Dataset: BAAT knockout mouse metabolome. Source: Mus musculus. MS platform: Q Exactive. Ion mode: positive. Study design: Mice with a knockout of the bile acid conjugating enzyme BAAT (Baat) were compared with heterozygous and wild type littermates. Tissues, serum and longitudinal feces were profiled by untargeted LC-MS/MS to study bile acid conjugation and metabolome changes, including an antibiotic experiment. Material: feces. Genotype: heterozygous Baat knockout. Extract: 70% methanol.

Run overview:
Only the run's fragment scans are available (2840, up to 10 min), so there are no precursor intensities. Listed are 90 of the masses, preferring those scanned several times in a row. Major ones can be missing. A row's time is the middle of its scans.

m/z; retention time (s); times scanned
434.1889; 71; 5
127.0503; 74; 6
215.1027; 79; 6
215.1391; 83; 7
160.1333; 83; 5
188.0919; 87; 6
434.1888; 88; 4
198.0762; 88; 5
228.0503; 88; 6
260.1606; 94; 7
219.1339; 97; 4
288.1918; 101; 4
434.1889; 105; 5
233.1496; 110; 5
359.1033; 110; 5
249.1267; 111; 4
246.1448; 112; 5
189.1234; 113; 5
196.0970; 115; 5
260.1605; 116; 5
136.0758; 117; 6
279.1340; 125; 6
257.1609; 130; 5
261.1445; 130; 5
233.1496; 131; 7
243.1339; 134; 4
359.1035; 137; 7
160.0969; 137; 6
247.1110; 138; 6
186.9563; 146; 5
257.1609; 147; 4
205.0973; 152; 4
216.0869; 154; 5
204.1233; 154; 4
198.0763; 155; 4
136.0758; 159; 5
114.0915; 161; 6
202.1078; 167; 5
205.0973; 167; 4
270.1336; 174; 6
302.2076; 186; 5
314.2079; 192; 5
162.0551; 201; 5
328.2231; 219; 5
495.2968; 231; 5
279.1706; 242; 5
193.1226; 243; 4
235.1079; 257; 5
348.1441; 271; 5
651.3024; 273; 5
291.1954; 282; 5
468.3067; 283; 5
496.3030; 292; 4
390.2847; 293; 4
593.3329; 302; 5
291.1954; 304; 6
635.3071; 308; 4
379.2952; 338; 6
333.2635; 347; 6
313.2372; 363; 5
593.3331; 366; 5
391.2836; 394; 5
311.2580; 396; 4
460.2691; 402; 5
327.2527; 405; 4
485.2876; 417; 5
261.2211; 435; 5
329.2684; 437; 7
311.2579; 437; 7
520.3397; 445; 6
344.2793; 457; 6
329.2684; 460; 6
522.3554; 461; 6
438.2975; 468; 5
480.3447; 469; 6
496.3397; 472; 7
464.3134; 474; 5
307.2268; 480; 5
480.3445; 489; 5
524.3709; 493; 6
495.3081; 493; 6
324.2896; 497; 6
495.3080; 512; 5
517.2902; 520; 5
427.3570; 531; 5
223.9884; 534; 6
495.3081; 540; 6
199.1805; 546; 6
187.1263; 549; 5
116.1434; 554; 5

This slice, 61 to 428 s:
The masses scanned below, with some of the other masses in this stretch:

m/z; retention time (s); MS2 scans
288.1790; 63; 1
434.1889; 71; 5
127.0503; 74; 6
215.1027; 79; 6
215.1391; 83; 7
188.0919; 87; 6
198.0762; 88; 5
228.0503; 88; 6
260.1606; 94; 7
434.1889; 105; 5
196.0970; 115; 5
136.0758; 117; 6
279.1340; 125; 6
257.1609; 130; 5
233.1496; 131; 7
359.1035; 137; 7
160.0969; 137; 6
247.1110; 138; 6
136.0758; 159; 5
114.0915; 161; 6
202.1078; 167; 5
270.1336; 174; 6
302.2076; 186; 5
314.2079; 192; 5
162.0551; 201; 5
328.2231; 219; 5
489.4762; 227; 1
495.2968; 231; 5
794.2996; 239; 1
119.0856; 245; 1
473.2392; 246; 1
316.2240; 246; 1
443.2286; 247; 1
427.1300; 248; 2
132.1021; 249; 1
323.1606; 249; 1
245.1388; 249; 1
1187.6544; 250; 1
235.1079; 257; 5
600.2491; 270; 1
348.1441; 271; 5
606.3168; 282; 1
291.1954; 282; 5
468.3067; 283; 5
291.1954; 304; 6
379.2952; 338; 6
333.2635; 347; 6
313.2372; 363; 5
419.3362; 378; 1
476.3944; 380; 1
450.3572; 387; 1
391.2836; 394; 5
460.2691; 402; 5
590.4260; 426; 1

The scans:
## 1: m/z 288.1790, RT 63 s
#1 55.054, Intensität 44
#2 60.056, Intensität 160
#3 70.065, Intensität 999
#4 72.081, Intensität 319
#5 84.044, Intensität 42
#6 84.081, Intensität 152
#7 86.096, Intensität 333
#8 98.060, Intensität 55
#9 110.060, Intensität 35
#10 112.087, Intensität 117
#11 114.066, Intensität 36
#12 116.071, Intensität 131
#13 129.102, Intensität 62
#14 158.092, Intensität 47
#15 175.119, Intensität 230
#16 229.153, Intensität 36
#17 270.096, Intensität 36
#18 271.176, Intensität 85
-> Likely formula C14H25NO5 ([M+H]+, ion C14H26NO5+). Confidence 0.88. Class: Carboxylic acids and derivatives.
Annotated peaks: 55.054: C4H7+; 70.065: C4H8N+; 72.081: C4H10N+; 84.044: C4H6NO+; 84.081: C5H10N+; 86.096: C5H12N+; 98.060: C5H8NO+; 116.071: C5H10NO2+

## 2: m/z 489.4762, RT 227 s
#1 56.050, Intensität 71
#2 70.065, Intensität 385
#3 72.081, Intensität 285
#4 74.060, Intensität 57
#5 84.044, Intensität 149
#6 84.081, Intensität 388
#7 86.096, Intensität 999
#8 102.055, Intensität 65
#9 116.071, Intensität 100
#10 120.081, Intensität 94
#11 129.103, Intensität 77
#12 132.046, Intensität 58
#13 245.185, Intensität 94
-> Low-mass fragments fit 129.103 C6H13N2O+, 120.081 C8H10N+, 116.071 C5H10NO2+, 102.055 C4H8NO2+, 86.096 C5H12N+, 84.081 C5H10N+, 84.044 C4H6NO+, 74.060 C3H8NO+, 72.081 C4H10N+, 70.065 C4H8N+, 56.050 C3H6N+. Ranked ion formulas (unconfirmed): C32H61N2O+, score 0.50.

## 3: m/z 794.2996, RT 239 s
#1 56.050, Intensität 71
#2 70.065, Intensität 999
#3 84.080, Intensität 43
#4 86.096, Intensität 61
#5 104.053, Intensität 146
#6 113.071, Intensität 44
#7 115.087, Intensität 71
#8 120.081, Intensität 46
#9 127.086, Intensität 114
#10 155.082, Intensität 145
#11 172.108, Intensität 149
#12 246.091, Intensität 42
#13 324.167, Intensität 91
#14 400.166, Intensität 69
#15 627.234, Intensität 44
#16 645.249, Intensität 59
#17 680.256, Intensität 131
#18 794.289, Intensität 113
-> Low-mass fragments fit 172.108 C7H14N3O2+, 155.082 C7H11N2O2+, 127.086 C6H11N2O+, 115.087 C5H11N2O+, 86.096 C5H12N+, 70.065 C4H8N+, 56.050 C3H6N+.

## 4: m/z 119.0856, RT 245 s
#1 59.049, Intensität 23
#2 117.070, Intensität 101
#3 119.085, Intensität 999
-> Ion formula C9H11+; adduct and structure open. A better scan would help confirm this.

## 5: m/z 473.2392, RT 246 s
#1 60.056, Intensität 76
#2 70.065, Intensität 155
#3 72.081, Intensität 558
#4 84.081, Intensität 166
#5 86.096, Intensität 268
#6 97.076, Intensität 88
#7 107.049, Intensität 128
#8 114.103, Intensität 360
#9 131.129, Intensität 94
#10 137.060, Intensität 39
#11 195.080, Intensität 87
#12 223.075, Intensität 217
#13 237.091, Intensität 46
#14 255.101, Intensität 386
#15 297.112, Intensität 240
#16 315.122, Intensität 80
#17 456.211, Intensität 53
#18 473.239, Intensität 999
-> Likely formula C24H32N4O6 ([M+H]+, ion C24H33N4O6+). A better scan would help confirm this. Confidence 0.88.
Annotated peaks: 70.065: C4H8N+; 72.081: C4H10N+; 84.081: C5H10N+; 86.096: C5H12N+; 97.076: C5H9N2+; 107.049: C7H7O+; 114.103: C5H12N3+; 131.129: C5H15N4+; 137.060: C8H9O2+; 195.080: C14H11O+; 223.075: C15H11O2+; 237.091: C16H13O2+; 255.101: C16H15O3+; 297.112: C18H17O4+; 315.122: C18H19O5+; 473.239: C24H33N4O6+ (precursor)

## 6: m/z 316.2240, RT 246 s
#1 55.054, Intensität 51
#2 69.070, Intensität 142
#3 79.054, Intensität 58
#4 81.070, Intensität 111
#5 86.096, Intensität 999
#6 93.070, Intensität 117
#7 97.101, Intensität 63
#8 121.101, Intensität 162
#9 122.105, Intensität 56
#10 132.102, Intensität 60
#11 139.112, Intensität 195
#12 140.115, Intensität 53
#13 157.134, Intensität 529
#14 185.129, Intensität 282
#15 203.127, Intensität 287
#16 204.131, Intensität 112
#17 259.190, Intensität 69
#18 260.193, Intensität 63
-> Likely formula C15H29N3O4 ([M+H]+, ion C15H30N3O4+). Confidence 0.82.
Annotated peaks: 55.054: C4H7+; 69.070: C5H9+; 79.054: C6H7+; 81.070: C6H9+; 86.096: C5H12N+; 93.070: C7H9+; 97.101: C7H13+; 121.101: C9H13+; 132.102: C6H14NO2+; 139.112: C9H15O+; 157.134: C8H17N2O+; 185.129: C9H17N2O2+; 203.127: C10H19O4+; 259.190: C14H27O4+ (CH3N3 lost)

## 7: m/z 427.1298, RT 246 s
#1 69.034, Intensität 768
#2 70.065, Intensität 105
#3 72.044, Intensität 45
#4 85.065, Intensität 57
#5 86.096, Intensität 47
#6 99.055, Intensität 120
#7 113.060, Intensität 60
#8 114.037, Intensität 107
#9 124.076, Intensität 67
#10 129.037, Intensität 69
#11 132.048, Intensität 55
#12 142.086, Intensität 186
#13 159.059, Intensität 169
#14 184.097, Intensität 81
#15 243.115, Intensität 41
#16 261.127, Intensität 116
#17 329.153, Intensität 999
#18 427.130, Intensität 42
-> [M+H]+ of C15H27N2O8PS; a weak lead is CC=CC(=O)SCCNC(=O)CCNC(=O)C(O)C(C)(C)COP(=O)(O)O or something close to it. Confidence 0.51. Class: Carboxylic acids and derivatives.
Candidates for C15H27N2O8PS [M+H]+, with the chance of each: 36% CC=CC(=O)SCCNC(=O)CCNC(=O)C(O)C(C)(C)COP(=O)(O)O; 4% C=C(C)C(=O)SCCNC(=O)CCNC(=O)C(O)C(C)(C)COP(=O)(O)O (in silico); 3% CC(C)(COP(=O)(O)O)C(O)C(=O)NCCC(=O)NCCSC(=O)C1CC1 (in silico); 57% other
Annotated peaks: 69.034: C4H5O+; 70.065: C4H8N+; 72.044: C3H6NO+; 85.065: C5H9O+; 86.096: C5H12N+; 99.055: C4H7N2O+; 113.060: C6H9O2+; 114.037: C5H8NS+; 124.076: C7H10NO+; 129.037: C6H9OS+; 132.048: C5H10NOS+; 142.086: C7H12NO2+; 159.059: C6H11N2OS+; 184.097: C9H14NO3+; 243.115: C11H19N2O2S+; 261.127: C11H21N2O3S+; 329.153: C15H25N2O4S+ (H3PO4 lost); 427.130: C15H28N2O8PS+ (precursor)

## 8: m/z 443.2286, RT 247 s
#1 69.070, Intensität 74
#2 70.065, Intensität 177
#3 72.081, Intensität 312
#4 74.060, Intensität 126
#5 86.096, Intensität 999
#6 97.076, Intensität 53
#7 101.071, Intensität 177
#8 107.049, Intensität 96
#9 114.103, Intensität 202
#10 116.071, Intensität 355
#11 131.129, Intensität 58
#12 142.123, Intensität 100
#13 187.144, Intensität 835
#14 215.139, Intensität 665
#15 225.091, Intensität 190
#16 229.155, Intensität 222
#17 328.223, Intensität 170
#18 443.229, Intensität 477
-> Likely formula C23H30N4O5 ([M+H]+, ion C23H31N4O5+). A better scan would help confirm this. Confidence 0.90.
Annotated peaks: 69.070: C5H9+; 70.065: C4H8N+; 72.081: C4H10N+; 74.060: C3H8NO+; 86.096: C5H12N+; 97.076: C5H9N2+; 101.071: C4H9N2O+; 107.049: C7H7O+; 114.103: C5H12N3+; 116.071: C5H10NO2+; 131.129: C5H15N4+; 142.123: C8H16NO+; 187.144: C9H19N2O2+; 215.139: C10H19N2O3+; 225.091: C15H13O2+; 229.155: C11H21N2O3+; 443.229: C23H31N4O5+ (precursor)

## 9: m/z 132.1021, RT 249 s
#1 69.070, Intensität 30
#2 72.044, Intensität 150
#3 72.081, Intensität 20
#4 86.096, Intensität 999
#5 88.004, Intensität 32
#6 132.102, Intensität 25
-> [M+H]+ of C6H13NO2; a weak lead is Leucine, CC(C)CC(N)C(=O)O or something close to it. Confidence 0.68. Class: Carboxylic acids and derivatives.
Annotated peaks: 72.044: C3H6NO+ (C3H8O lost); 86.096: C5H12N+ (CH2O2 lost); 132.102: C6H14NO2+ (precursor)

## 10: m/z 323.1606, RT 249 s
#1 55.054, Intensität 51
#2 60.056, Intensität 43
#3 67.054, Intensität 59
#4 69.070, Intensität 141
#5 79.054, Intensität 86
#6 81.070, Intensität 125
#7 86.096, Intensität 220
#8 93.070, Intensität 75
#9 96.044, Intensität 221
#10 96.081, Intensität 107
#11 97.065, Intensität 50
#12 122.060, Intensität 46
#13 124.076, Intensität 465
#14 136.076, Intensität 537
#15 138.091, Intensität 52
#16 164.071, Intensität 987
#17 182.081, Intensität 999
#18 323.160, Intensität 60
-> Ion formula probably C16H23N2O5+. This spectrum alone may not be enough to confirm it. Confidence 0.52.
Annotated peaks: 55.054: C4H7+; 67.054: C5H7+; 69.070: C5H9+; 79.054: C6H7+; 81.070: C6H9+; 86.096: C5H12N+; 93.070: C7H9+; 96.044: C5H6NO+; 96.081: C6H10N+; 97.065: C6H9O+; 122.060: C7H8NO+; 124.076: C7H10NO+; 136.076: C8H10NO+; 138.091: C8H12NO+; 164.071: C9H10NO2+; 182.081: C9H12NO3+; 323.160: C16H23N2O5+ (precursor)

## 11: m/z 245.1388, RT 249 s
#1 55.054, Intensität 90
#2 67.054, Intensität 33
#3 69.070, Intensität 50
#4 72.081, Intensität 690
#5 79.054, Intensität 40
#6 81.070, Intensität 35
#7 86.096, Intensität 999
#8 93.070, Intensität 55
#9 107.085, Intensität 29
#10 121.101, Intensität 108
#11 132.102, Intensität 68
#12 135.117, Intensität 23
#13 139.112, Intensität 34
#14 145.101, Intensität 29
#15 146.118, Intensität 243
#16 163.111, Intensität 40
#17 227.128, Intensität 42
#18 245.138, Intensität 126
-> Low-mass fragments fit 121.101 C9H13+, 93.070 C7H9+, 86.096 C5H12N+, 72.081 C4H10N+, 55.054 C4H7+.

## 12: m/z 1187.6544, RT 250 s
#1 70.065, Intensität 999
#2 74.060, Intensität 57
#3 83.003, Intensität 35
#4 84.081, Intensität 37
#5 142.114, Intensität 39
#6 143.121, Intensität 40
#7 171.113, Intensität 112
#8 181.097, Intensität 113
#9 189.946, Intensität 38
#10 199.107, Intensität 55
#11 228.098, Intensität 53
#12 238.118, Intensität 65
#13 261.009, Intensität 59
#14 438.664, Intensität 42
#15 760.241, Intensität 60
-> Low-mass fragments fit 171.113 C8H15N2O2+, 74.060 C3H8NO+, 70.065 C4H8N+.

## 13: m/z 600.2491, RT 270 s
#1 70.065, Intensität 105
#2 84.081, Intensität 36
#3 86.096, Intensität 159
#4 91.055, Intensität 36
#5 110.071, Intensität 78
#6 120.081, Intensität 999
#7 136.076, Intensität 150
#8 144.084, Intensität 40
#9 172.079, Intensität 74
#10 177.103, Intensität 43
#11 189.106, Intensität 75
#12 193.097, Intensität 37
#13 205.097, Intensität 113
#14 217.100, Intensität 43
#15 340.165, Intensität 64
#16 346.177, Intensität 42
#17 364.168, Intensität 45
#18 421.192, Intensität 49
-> Low-mass fragments fit 136.076 C8H10NO+, 120.081 C8H10N+, 110.071 C5H8N3+, 86.096 C5H12N+, 70.065 C4H8N+.

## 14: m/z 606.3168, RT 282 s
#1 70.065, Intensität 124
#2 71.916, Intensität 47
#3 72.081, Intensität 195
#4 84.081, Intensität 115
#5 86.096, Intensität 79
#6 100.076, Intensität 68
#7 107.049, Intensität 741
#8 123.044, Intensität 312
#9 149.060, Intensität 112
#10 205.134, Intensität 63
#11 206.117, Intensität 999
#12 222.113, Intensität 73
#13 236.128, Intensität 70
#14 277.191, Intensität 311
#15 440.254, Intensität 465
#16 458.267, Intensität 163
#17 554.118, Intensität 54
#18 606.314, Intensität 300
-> Ion formula probably C34H44N3O7+. Confidence 0.62.
Candidates for C34H43N3O7 [M+H]+, with the chance of each: 6% O=C(CCc1ccc(O)cc1)NCCCCN(CCCNC(=O)CCc1ccc(O)cc1)C(=O)CCc1ccc(O)c(O)c1 (in silico); 4% O=C(CCc1ccc(O)c(O)c1)NCCCCN(CCCNC(=O)CCc1ccc(O)cc1)C(=O)CCc1ccc(O)cc1 (in silico); 90% other
Annotated peaks: 70.065: C4H8N+; 72.081: C4H10N+; 84.081: C5H10N+; 86.096: C5H12N+; 100.076: C5H10NO+; 107.049: C7H7O+; 123.044: C7H7O2+; 149.060: C9H9O2+; 205.134: C12H17N2O+; 206.117: C12H16NO2+; 222.113: C12H16NO3+; 236.128: C13H18NO3+; 277.191: C16H25N2O2+; 440.254: C25H34N3O4+; 458.267: C27H38O6+•; 606.314: C34H44N3O7+ (precursor)

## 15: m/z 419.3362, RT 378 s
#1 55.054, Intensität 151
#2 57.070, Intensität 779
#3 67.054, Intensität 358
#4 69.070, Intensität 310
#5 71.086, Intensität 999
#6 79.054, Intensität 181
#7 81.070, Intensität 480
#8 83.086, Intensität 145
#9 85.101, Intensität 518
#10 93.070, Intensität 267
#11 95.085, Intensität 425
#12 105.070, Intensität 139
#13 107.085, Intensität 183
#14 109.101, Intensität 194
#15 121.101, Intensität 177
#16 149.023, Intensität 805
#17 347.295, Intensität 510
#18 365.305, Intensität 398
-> Ion formula probably C22H44N4NaO2+. Another ion of the same compound would help confirm this. Confidence 0.59.
Annotated peaks: 55.054: C4H7+; 57.070: C4H9+; 67.054: C5H7+; 69.070: C5H9+; 71.086: C5H11+; 79.054: C6H7+; 81.070: C6H9+; 83.086: C6H11+; 85.101: C6H13+; 93.070: C7H9+; 95.085: C7H11+; 105.070: C8H9+; 107.085: C8H11+; 109.101: C8H13+; 121.101: C9H13+; 365.305: C21H39N3O2+•

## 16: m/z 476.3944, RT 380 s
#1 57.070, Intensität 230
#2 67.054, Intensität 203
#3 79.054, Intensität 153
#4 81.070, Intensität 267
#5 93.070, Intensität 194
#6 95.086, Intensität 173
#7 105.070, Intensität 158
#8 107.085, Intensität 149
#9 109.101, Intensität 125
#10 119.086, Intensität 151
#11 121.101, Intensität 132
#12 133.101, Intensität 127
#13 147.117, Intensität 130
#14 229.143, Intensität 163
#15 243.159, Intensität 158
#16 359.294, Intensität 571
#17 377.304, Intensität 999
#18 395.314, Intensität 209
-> Likely formula C26H50O6 ([M+NH4]+, ion C26H54NO6+). Confidence 0.88.
Annotated peaks: 57.070: C4H9+; 67.054: C5H7+; 79.054: C6H7+; 81.070: C6H9+; 93.070: C7H9+; 95.086: C7H11+; 105.070: C8H9+; 107.085: C8H11+; 109.101: C8H13+; 119.086: C9H11+; 121.101: C9H13+; 133.101: C10H13+; 147.117: C11H15+; 229.143: C12H21O4+; 243.159: C13H23O4+; 359.294: C24H39O2+; 377.304: C24H41O3+; 395.314: C24H43O4+

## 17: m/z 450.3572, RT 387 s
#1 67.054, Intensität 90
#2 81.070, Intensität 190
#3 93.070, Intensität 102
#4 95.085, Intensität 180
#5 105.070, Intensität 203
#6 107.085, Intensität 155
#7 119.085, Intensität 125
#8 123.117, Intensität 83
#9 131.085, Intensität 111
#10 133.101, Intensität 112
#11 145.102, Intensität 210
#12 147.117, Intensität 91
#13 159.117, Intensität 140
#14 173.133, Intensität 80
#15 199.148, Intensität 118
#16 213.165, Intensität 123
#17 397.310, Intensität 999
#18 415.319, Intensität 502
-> Likely formula C27H44O4 ([M+NH4]+, ion C27H48NO4+). Confidence 0.85. Class: Steroids and steroid derivatives.
Candidates for C27H44O4 [M+NH4]+, with the chance of each: 17% 3beta,7alpha-Dihydroxy-5-cholestenoate, CC(CCCC(C)C1CCC2C3C(O)C=C4CC(O)CCC4(C)C3CCC12C)C(=O)O; 3% CC(CCCC(C)C1CCC2C3=CCC4CC(O)CCC4(C)C3CC(O)C21C)C(=O)O (in silico); 80% other
Annotated peaks: 67.054: C5H7+; 81.070: C6H9+; 93.070: C7H9+; 95.085: C7H11+; 105.070: C8H9+; 107.085: C8H11+; 119.085: C9H11+; 123.117: C9H15+; 131.085: C10H11+; 133.101: C10H13+; 145.102: C11H13+; 147.117: C11H15+; 159.117: C12H15+; 173.133: C13H17+; 199.148: C15H19+; 213.165: C16H21+; 397.310: C27H41O2+ (2 H2O + NH3 lost)

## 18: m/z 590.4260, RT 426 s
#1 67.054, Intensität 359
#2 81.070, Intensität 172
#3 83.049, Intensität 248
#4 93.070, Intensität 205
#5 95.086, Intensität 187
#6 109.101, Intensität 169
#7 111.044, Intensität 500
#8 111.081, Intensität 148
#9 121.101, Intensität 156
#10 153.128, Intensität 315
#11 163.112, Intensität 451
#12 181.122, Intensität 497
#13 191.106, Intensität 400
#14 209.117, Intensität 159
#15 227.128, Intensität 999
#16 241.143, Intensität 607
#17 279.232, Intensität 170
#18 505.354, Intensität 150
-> Ranked ion formulas (unconfirmed): C31H60NO9+, score 0.80. If C31H60NO9+: fragments: 505.354 C30H49O6+, 279.232 C18H31O2+, 241.143 C13H21O4+, 227.128 C12H19O4+, 209.117 C12H17O3+, 191.106 C12H15O2+, 181.122 C11H17O2+, 163.112 C11H15O+, 153.128 C10H17O+, 121.101 C9H13+, 111.081 C7H11O+, 111.044 C6H7O2+, 109.101 C8H13+, 95.086 C7H11+, 93.070 C7H9+, 83.049 C5H7O+, 81.070 C6H9+, 67.054 C5H7+.

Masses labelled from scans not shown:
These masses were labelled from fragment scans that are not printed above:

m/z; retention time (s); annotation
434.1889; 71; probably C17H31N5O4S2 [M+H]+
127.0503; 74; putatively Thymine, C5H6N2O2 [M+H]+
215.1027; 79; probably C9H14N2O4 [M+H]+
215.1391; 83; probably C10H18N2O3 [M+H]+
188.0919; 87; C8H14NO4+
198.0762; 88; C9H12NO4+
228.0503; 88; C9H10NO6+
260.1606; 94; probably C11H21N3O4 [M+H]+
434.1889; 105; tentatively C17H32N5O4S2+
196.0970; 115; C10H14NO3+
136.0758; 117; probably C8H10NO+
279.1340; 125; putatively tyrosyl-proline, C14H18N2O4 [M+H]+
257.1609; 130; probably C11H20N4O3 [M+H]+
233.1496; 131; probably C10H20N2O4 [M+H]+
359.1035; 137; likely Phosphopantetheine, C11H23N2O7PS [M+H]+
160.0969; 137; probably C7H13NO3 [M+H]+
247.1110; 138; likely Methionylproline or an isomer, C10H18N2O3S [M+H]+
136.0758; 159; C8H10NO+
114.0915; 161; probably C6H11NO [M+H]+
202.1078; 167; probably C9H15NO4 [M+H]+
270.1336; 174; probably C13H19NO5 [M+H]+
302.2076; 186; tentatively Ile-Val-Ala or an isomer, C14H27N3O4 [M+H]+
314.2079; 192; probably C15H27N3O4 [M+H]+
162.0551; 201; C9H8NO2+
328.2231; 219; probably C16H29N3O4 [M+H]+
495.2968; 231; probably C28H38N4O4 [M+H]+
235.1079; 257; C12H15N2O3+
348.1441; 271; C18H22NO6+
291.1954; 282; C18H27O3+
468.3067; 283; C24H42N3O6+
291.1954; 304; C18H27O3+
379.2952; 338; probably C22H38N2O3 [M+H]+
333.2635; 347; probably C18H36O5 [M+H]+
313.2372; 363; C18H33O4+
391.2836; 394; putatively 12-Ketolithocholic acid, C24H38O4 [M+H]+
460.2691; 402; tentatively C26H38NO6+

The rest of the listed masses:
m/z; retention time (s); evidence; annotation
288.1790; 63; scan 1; probably C14H25NO5 [M+H]+
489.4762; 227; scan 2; unlabelled
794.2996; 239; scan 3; unlabelled
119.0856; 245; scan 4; probably C9H11+
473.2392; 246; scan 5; probably C24H32N4O6 [M+H]+
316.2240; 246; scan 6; probably C15H29N3O4 [M+H]+
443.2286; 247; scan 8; probably C23H30N4O5 [M+H]+
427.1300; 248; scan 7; tentatively CC=CC(=O)SCCNC(=O)CCNC(=O)C(O)C(C)(C)COP(=O)(O)O or an isomer, C15H27N2O8PS [M+H]+
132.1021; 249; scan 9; tentatively Leucine or an isomer, C6H13NO2 [M+H]+
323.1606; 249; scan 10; tentatively C16H23N2O5+
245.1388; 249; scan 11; unlabelled
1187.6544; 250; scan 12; unlabelled
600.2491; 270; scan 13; unlabelled
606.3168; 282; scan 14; tentatively C34H44N3O7+
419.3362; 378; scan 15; tentatively C22H44N4NaO2+
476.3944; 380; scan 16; probably C26H50O6 [M+NH4]+
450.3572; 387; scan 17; probably C27H44O4 [M+NH4]+
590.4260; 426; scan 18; unlabelled